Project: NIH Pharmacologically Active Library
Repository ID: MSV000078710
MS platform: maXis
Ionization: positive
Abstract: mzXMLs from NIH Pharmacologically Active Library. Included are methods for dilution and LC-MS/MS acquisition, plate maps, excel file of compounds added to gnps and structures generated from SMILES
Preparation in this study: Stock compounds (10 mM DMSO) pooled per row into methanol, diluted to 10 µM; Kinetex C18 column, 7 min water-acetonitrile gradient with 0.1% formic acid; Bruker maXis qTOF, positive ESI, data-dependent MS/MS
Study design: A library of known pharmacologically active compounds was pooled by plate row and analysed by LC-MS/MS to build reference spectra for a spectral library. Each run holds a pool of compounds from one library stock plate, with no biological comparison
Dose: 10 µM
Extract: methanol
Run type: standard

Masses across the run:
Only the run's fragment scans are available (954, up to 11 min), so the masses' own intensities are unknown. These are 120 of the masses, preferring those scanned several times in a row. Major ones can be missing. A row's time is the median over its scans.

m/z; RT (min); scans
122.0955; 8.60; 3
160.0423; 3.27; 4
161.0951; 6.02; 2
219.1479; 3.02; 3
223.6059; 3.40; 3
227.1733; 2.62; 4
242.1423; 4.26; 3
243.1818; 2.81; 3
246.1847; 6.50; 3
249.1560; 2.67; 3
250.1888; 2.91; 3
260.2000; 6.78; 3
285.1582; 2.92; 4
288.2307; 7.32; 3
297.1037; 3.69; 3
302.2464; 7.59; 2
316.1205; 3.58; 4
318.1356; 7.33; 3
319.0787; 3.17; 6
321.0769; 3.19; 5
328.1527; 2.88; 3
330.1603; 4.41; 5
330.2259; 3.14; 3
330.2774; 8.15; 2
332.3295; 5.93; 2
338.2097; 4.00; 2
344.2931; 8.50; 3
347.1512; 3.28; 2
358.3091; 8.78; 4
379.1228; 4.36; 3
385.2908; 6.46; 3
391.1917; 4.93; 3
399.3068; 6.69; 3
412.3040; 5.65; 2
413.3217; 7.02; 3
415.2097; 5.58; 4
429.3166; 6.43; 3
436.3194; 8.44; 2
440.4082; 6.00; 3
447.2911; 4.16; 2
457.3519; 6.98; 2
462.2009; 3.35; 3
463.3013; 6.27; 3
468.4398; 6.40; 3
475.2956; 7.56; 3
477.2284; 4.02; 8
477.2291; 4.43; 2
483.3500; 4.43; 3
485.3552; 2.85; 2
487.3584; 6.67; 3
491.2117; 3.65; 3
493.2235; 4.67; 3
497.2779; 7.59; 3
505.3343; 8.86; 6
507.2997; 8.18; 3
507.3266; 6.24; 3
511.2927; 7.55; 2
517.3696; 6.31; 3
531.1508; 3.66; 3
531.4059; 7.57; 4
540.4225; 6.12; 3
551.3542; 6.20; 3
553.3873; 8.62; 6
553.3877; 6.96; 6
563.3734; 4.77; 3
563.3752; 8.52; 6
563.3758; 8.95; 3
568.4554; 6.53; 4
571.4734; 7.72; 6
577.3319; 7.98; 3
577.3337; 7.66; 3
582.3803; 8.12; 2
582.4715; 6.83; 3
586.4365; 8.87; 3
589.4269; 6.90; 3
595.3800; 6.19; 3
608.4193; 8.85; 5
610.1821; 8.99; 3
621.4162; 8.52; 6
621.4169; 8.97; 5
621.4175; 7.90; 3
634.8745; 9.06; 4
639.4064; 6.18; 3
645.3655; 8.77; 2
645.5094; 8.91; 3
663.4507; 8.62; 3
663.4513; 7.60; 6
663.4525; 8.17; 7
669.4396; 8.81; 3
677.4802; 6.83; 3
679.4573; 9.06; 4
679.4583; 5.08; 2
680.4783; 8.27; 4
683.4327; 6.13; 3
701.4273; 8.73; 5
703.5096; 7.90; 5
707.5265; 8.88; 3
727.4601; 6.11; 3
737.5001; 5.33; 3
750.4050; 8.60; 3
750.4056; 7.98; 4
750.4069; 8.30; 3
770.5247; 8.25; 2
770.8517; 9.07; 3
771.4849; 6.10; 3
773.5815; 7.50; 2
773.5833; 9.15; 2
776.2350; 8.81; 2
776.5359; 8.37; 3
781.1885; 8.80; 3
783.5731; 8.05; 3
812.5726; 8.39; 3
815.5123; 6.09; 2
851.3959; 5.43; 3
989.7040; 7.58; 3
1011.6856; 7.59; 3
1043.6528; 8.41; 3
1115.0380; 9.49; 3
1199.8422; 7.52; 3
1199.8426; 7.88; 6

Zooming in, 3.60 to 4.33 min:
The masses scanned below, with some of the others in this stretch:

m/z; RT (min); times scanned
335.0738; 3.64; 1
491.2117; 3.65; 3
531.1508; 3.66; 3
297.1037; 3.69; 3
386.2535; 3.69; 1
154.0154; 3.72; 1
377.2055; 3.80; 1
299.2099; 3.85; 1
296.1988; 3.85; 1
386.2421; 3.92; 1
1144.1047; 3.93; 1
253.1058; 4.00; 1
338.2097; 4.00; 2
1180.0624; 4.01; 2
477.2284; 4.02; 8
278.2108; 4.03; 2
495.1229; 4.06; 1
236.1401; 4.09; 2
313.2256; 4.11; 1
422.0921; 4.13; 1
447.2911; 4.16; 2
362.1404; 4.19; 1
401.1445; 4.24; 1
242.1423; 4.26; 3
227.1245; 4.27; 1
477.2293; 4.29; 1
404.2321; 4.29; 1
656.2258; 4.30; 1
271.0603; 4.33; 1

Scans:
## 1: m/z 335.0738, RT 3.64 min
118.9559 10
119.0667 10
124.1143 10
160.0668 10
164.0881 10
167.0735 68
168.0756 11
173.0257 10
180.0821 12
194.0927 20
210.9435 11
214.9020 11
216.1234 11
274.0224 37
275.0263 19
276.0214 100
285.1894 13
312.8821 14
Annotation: Best ion formula, uncertain: C16H20BrN2O+. Some main peaks are unassigned, so the spectrum may be mixed.

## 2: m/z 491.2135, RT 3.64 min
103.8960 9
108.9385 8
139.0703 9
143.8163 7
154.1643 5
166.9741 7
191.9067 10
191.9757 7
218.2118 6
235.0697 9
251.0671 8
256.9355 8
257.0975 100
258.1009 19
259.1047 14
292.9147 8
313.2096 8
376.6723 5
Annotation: [2M+Na]+ of C11H14N4O2, probably epirizole, COc1cc(C)nc(-n2nc(C)cc2OC)n1. Another ion of the same compound would help confirm this.

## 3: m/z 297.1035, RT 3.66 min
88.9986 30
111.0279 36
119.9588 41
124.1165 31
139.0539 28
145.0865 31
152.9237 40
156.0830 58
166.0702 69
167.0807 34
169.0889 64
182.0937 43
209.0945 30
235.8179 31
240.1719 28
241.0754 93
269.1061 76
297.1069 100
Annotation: Ion formula C17H17N2OS+; adduct and structure open. Some main peaks are unassigned, so the spectrum may be mixed.

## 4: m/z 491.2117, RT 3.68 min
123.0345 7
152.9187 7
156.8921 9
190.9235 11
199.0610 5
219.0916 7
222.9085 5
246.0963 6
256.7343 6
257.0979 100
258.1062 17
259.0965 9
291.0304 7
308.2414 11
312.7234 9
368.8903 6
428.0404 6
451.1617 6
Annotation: [2M+Na]+ of C11H14N4O2, probably epirizole, COc1cc(C)nc(-n2nc(C)cc2OC)n1. Another ion of the same compound would help confirm this.
Peak formulas, by exact mass: 199.0610 = C10H7N4O+

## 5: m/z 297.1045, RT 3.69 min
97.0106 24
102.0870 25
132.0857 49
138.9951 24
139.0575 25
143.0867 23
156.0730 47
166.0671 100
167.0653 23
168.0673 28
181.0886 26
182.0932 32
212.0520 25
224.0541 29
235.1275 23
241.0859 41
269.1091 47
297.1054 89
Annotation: [M+H]+ of C17H16N2OS, probably Bentazepam, O=C1CN=C(c2ccccc2)c2c(sc3c2CCCC3)N1.
Structure candidates for C17H16N2OS [M+H]+, most likely first: Bentazepam, O=C1CN=C(c2ccccc2)c2c(sc3c2CCCC3)N1 (0.79); CN1C(=O)CN=C(c2ccccc2)c2c1sc1c2CCC1 (0.06); none of these (0.15)
Peak formulas, by exact mass: 97.0106 = C5H5S+; 138.9951 = C5H3N2OS+; 139.0575 = C8H11S+; 166.0671 = C9H12NS+; 212.0520 = C13H10NS+ loss of C4H7NO; 224.0541 = C14H10NS+ loss of C3H7NO; 269.1091 = C16H17N2S+ loss of CO; 297.1054 = C17H17N2OS+ precursor

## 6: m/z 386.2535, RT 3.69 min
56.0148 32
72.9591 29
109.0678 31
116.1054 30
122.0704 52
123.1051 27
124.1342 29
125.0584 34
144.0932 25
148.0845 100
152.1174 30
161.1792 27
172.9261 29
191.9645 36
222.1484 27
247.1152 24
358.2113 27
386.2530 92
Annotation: Best ion formula, uncertain: C21H32N5O2+. Some main peaks are unassigned, so the spectrum may be mixed.

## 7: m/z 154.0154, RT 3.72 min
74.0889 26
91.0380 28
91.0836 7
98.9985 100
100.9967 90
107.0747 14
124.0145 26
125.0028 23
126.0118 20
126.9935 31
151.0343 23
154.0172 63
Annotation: Best ion formula, uncertain: C6H5ClN3+. This scan alone may not settle the call.

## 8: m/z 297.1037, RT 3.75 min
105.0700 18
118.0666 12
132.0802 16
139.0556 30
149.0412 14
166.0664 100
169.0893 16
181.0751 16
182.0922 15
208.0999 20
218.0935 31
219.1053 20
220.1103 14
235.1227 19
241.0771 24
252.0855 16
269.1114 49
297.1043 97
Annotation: [M+H]+ of C17H16N2OS, probably Bentazepam, O=C1CN=C(c2ccccc2)c2c(sc3c2CCCC3)N1. Class: Benzodiazepines.
Structure candidates for C17H16N2OS [M+H]+, most likely first: Bentazepam, O=C1CN=C(c2ccccc2)c2c(sc3c2CCCC3)N1 (0.77); CN1C(=O)CN=C(c2ccccc2)c2c1sc1c2CCC1 (0.04); none of these (0.19)
Peak formulas, by exact mass: 105.0700 = C8H9+; 132.0802 = C9H10N+; 149.0412 = C9H9S+; 181.0751 = C12H9N2+; 218.0935 = C16H12N+ loss of CH5NOS; 220.1103 = C16H14N+ loss of CH3NOS; 235.1227 = C16H15N2+ loss of CH2OS; 241.0771 = C14H13N2S+ loss of C3H4O; 252.0855 = C16H14NS+ loss of CH3NO; 269.1114 = C16H17N2S+ loss of CO; 297.1043 = C17H17N2OS+ precursor

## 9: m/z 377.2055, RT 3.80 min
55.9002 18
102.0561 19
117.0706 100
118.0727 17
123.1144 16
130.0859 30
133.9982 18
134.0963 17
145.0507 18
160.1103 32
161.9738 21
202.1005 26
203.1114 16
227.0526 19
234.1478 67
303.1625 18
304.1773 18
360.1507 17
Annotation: Tentatively Enalapril, CCOC(=O)C(CCc1ccccc1)NC(C)C(=O)N1CCCC1C(=O)O or a related isomer (C20H28N2O5, [M+H]+). Class: Carboxylic acids and derivatives.
Peak formulas, by exact mass: 102.0561 = C4H8NO2+; 117.0706 = C9H9+; 130.0859 = C6H12NO2+; 134.0963 = C9H12N+; 145.0507 = C6H9O4+; 160.1103 = C11H14N+; 234.1478 = C14H20NO2+

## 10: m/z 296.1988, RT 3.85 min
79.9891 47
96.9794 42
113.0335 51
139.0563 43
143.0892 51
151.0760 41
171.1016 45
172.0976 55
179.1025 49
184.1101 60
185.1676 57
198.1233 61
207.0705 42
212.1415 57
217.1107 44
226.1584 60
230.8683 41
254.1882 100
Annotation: Best ion formula, uncertain: C20H26NO+. This scan alone may not settle the call. Some main peaks are unassigned, so the spectrum may be mixed.

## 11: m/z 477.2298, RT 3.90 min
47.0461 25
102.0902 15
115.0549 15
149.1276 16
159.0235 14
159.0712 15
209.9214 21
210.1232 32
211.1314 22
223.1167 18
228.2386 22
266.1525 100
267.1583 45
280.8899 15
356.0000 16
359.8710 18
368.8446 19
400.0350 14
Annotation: [M+H]+ of C29H33ClN2O2; best candidate, uncertain: Loperamide, CN(C)C(=O)C(CCN1CCC(O)(c2ccc(Cl)cc2)CC1)(c1ccccc1)c1ccccc1. Some main peaks are unassigned, so the spectrum may be mixed.

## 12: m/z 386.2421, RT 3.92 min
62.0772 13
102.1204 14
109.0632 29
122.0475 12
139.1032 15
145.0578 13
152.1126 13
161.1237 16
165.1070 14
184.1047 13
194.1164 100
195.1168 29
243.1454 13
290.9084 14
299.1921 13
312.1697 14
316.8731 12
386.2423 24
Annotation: [M+H]+ of C22H31N3O3, probably COc1ccccc1N1CCN(CCN2C(=O)CC3(CCCC3)CC2=O)CC1. Class: Diazinanes.
Structure candidates for C22H31N3O3 [M+H]+, most likely first: COc1ccccc1N1CCN(CCN2C(=O)CC3(CCCC3)CC2=O)CC1 (0.83); none of these (0.17)
Peak formulas, by exact mass: 194.1164 = C11H16NO2+; 195.1168 = C15H15+; 312.1697 = C18H22N3O2+ loss of C4H10O; 386.2423 = C22H32N3O3+ precursor

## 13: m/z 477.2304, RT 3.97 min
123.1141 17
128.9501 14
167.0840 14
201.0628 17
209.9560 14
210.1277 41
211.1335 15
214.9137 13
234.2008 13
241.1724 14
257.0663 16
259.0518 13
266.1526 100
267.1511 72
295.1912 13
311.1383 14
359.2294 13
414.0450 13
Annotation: [M+H]+ of C29H33ClN2O2; best candidate, uncertain: Loperamide, CN(C)C(=O)C(CCN1CCC(O)(c2ccc(Cl)cc2)CC1)(c1ccccc1)c1ccccc1.
Structure candidates for C29H33ClN2O2 [M+H]+, most likely first: Loperamide, CN(C)C(=O)C(CCN1CCC(O)(c2ccc(Cl)cc2)CC1)(c1ccccc1)c1ccccc1 (0.61); none of these (0.39)
Peak formulas, by exact mass: 210.1277 = C15H16N+; 241.1724 = C15H26Cl+; 266.1526 = C18H20NO+; 295.1912 = C17H28ClN2+

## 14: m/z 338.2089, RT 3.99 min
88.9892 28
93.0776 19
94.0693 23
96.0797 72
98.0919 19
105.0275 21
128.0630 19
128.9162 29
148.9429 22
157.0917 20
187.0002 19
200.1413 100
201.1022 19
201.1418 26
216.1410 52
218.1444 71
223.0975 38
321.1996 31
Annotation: [M+H]+ of C22H27NO2; best candidate, uncertain: lobeline, CN1C(CC(=O)c2ccccc2)CCCC1CC(O)c1ccccc1. Some main peaks are unassigned, so the spectrum may be mixed.

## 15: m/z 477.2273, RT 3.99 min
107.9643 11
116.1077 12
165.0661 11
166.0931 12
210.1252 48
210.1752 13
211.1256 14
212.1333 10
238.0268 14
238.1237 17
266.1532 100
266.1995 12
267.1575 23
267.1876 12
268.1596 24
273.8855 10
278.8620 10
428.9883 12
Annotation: [M+H]+ of C29H33ClN2O2; best candidate, uncertain: Loperamide, CN(C)C(=O)C(CCN1CCC(O)(c2ccc(Cl)cc2)CC1)(c1ccccc1)c1ccccc1.
Structure candidates for C29H33ClN2O2 [M+H]+, most likely first: Loperamide, CN(C)C(=O)C(CCN1CCC(O)(c2ccc(Cl)cc2)CC1)(c1ccccc1)c1ccccc1 (0.61); none of these (0.39)
Peak formulas, by exact mass: 116.1077 = C6H14NO+; 238.1237 = C16H16NO+; 266.1532 = C18H20NO+

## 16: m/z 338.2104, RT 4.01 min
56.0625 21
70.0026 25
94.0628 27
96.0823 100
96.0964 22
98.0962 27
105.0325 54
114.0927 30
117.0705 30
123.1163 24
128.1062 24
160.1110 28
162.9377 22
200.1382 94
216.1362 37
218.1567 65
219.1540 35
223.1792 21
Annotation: [M+H]+ of C22H27NO2; best candidate, uncertain: lobeline, CN1C(CC(=O)c2ccccc2)CCCC1CC(O)c1ccccc1. Some main peaks are unassigned, so the spectrum may be mixed.

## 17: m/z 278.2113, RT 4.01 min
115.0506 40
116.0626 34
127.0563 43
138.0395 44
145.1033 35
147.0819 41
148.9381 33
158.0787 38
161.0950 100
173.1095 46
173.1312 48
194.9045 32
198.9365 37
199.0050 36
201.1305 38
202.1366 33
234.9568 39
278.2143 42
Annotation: [M+H]+ of C17H27NO2; best candidate, uncertain: Zenidolol, Cc1ccc(OCC(O)C(C)NC(C)C)c2c1CCC2. Some main peaks are unassigned, so the spectrum may be mixed.

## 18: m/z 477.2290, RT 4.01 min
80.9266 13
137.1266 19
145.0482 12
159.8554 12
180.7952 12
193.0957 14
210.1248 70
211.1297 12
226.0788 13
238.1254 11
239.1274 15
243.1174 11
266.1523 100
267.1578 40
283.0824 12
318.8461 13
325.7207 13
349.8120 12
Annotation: [M+H]+ of C29H33ClN2O2; best candidate, uncertain: Loperamide, CN(C)C(=O)C(CCN1CCC(O)(c2ccc(Cl)cc2)CC1)(c1ccccc1)c1ccccc1.

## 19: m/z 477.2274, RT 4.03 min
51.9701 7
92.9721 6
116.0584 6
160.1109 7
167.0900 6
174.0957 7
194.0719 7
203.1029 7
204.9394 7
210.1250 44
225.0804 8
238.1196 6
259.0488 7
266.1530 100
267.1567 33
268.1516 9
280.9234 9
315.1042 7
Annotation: [M+H]+ of C29H33ClN2O2; best candidate, uncertain: Loperamide, CN(C)C(=O)C(CCN1CCC(O)(c2ccc(Cl)cc2)CC1)(c1ccccc1)c1ccccc1.
Structure candidates for C29H33ClN2O2 [M+H]+, most likely first: Loperamide, CN(C)C(=O)C(CCN1CCC(O)(c2ccc(Cl)cc2)CC1)(c1ccccc1)c1ccccc1 (0.61); CN(C)C(=O)C(CCN1CCC(O)(c2ccccc2Cl)CC1)(c1ccccc1)c1ccccc1 (0.06); none of these (0.33)
Peak formulas, by exact mass: 92.9721 = C2H2ClO2+; 160.1109 = C11H14N+; 194.0719 = C11H13ClN+; 225.0804 = C11H14ClN2O+; 238.1196 = C16H16NO+; 266.1530 = C18H20NO+

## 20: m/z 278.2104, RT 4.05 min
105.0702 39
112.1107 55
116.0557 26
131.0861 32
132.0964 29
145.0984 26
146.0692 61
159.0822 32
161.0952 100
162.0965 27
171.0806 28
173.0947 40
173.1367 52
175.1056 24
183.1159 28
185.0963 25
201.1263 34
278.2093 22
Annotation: [M+H]+ of C17H27NO2; best candidate, uncertain: Zenidolol, Cc1ccc(OCC(O)C(C)NC(C)C)c2c1CCC2. Some main peaks are unassigned, so the spectrum may be mixed.

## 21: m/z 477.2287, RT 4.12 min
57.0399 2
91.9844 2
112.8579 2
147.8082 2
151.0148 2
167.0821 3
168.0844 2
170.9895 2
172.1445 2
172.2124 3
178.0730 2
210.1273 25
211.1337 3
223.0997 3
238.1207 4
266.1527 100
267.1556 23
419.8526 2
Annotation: Best structure, with high confidence: Loperamide, CN(C)C(=O)C(CCN1CCC(O)(c2ccc(Cl)cc2)CC1)(c1ccccc1)c1ccccc1 (C29H33ClN2O2, [M+H]+). Class: Benzene and substituted derivatives.
Structure candidates for C29H33ClN2O2 [M+H]+, most likely first: Loperamide, CN(C)C(=O)C(CCN1CCC(O)(c2ccc(Cl)cc2)CC1)(c1ccccc1)c1ccccc1 (0.96); none of these (0.04)
Peak formulas, by exact mass: 238.1207 = C16H16NO+; 266.1527 = C18H20NO+

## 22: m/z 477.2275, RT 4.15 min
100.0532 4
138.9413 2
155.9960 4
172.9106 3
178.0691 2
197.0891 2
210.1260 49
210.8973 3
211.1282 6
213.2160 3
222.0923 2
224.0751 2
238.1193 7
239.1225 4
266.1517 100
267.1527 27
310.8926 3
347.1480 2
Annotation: Best structure, with high confidence: Loperamide, CN(C)C(=O)C(CCN1CCC(O)(c2ccc(Cl)cc2)CC1)(c1ccccc1)c1ccccc1 (C29H33ClN2O2, [M+H]+). Class: Benzene and substituted derivatives.
Structure candidates for C29H33ClN2O2 [M+H]+, most likely first: Loperamide, CN(C)C(=O)C(CCN1CCC(O)(c2ccc(Cl)cc2)CC1)(c1ccccc1)c1ccccc1 (0.96); none of these (0.04)
Peak formulas, by exact mass: 238.1193 = C16H16NO+; 266.1517 = C18H20NO+

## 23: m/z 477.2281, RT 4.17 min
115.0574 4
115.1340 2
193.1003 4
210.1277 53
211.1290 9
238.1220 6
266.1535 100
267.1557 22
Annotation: Best structure, with high confidence: Loperamide, CN(C)C(=O)C(CCN1CCC(O)(c2ccc(Cl)cc2)CC1)(c1ccccc1)c1ccccc1 (C29H33ClN2O2, [M+H]+). Class: Benzene and substituted derivatives.
Structure candidates for C29H33ClN2O2 [M+H]+, most likely first: Loperamide, CN(C)C(=O)C(CCN1CCC(O)(c2ccc(Cl)cc2)CC1)(c1ccccc1)c1ccccc1 (0.97); none of these (0.03)
Peak formulas, by exact mass: 210.1277 = C15H16N+; 238.1220 = C16H16NO+; 266.1535 = C18H20NO+

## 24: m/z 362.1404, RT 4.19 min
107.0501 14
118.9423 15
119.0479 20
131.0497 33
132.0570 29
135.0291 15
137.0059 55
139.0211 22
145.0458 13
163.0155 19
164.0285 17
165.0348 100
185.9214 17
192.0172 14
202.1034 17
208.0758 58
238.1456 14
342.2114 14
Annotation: [M+H]+ of C19H23NO4S, probably Benoxathian, COc1cccc(OC)c1OCCNCC1CSc2ccccc2O1.
Structure candidates for C19H23NO4S [M+H]+, most likely first: Benoxathian, COc1cccc(OC)c1OCCNCC1CSc2ccccc2O1 (0.83); none of these (0.17)
Peak formulas, by exact mass: 107.0501 = C7H7O+; 119.0479 = C8H7O+; 131.0497 = C9H7O+; 137.0059 = C7H5OS+; 139.0211 = C7H7OS+; 208.0758 = C14H10NO+; 238.1456 = C13H20NO3+

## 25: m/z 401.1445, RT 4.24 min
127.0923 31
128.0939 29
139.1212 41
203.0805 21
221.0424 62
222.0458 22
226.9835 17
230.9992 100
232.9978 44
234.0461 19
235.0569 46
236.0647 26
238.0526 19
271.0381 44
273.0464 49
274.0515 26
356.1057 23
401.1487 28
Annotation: Ion formula C22H26ClN2OS+; adduct and structure open. Some main peaks are unassigned, so the spectrum may be mixed.

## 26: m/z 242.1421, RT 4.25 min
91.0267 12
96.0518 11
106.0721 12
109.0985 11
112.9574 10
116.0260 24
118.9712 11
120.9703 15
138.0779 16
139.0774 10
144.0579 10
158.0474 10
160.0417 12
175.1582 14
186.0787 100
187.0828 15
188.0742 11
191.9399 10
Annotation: [M+H]+ of C10H19N5S; best candidate, uncertain: Terbutryn, CCNc1nc(NC(C)(C)C)nc(SC)n1.
Structure candidates for C10H19N5S [M+H]+, most likely first: Terbutryn, CCNc1nc(NC(C)(C)C)nc(SC)n1 (0.61); none of these (0.39)
Peak formulas, by exact mass: 116.0260 = C3H6N3S+; 138.0779 = C5H8N5+; 144.0579 = C5H10N3S+ loss of C5H10N2; 186.0787 = C6H12N5S+ loss of C4H8

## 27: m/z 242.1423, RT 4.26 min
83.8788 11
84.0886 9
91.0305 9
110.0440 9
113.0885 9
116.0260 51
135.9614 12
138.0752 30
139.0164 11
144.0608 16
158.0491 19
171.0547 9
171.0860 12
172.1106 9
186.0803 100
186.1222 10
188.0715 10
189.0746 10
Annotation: [M+H]+ of C10H19N5S, probably Terbutryn, CCNc1nc(NC(C)(C)C)nc(SC)n1.
Structure candidates for C10H19N5S [M+H]+, most likely first: Terbutryn, CCNc1nc(NC(C)(C)C)nc(SC)n1 (0.85); none of these (0.15)
Peak formulas, by exact mass: 116.0260 = C3H6N3S+; 138.0752 = C5H8N5+; 186.0803 = C6H12N5S+ loss of C4H8

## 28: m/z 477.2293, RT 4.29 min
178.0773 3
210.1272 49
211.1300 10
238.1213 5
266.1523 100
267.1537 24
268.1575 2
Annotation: Best structure, with high confidence: Loperamide, CN(C)C(=O)C(CCN1CCC(O)(c2ccc(Cl)cc2)CC1)(c1ccccc1)c1ccccc1 (C29H33ClN2O2, [M+H]+).
Structure candidates for C29H33ClN2O2 [M+H]+, most likely first: Loperamide, CN(C)C(=O)C(CCN1CCC(O)(c2ccc(Cl)cc2)CC1)(c1ccccc1)c1ccccc1 (0.99); none of these (0.01)
Peak formulas, by exact mass: 238.1213 = C16H16NO+; 266.1523 = C18H20NO+

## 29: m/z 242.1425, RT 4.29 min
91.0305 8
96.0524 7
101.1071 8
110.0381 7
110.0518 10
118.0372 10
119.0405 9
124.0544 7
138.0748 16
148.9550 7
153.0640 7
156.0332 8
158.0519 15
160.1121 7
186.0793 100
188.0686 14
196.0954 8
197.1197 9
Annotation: [M+H]+ of C10H19N5S; best candidate, uncertain: Terbutryn, CCNc1nc(NC(C)(C)C)nc(SC)n1.
Structure candidates for C10H19N5S [M+H]+, most likely first: Terbutryn, CCNc1nc(NC(C)(C)C)nc(SC)n1 (0.61); none of these (0.39)
Peak formulas, by exact mass: 101.1071 = C5H13N2+; 186.0793 = C6H12N5S+ loss of C4H8

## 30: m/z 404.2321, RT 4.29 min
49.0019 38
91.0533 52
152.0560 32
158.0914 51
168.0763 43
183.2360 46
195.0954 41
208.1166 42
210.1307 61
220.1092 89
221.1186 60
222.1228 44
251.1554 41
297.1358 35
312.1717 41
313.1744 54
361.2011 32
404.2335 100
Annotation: [M+H]+ of C25H29N3O2; best candidate, uncertain: metergoline, CN1CC(CNC(=O)OCc2ccccc2)CC2c3cccc4c3c(cn4C)CC21. Class: Quinolines and derivatives.
Structure candidates for C25H29N3O2 [M+H]+, most likely first: metergoline, CN1CC(CNC(=O)OCc2ccccc2)CC2c3cccc4c3c(cn4C)CC21 (0.61); CN1CC(C(Cc2ccccc2)OC(N)=O)CC2c3cccc4c3c(cn4C)CC21 (0.04); CN1CC(N(C)C(=O)OCc2ccccc2)CC2c3cccc4c3c(cn4C)CC21 (0.03); none of these (0.32)
Peak formulas, by exact mass: 91.0533 = C7H7+; 158.0914 = C6H12N3O2+; 168.0763 = C7H10N3O2+; 222.1228 = C11H16N3O2+; 251.1554 = C17H19N2+; 404.2335 = C25H30N3O2+ precursor

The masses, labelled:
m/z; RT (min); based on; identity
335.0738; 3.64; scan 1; tentatively C16H20BrN2O+ (the spectrum may be mixed)
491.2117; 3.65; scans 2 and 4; likely epirizole, C11H14N4O2 [2M+Na]+
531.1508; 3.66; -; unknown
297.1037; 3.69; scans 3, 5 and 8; likely Bentazepam, C17H16N2OS [M+H]+
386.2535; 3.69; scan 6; tentatively C21H32N5O2+ (the spectrum may be mixed)
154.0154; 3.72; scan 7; tentatively C6H5ClN3+
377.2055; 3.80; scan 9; tentatively Enalapril or an isomer, C20H28N2O5 [M+H]+
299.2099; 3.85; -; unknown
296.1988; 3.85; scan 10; tentatively C20H26NO+ (the spectrum may be mixed)
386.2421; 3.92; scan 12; likely COc1ccccc1N1CCN(CCN2C(=O)CC3(CCCC3)CC2=O)CC1, C22H31N3O3 [M+H]+
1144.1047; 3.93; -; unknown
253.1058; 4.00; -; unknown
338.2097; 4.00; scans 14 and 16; tentatively lobeline, C22H27NO2 [M+H]+ (the spectrum may be mixed)
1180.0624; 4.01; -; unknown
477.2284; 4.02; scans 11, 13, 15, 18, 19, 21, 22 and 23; Loperamide, C29H33ClN2O2 [M+H]+
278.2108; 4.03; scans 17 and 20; tentatively Zenidolol, C17H27NO2 [M+H]+ (the spectrum may be mixed)
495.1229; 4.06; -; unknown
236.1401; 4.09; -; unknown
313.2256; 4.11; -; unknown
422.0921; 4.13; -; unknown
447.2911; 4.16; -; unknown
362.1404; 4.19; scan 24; likely Benoxathian, C19H23NO4S [M+H]+
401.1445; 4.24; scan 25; probably C22H26ClN2OS+ (the spectrum may be mixed)
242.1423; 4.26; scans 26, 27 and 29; likely Terbutryn, C10H19N5S [M+H]+
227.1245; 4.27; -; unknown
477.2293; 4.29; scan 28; Loperamide, C29H33ClN2O2 [M+H]+
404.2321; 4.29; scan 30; tentatively metergoline, C25H29N3O2 [M+H]+
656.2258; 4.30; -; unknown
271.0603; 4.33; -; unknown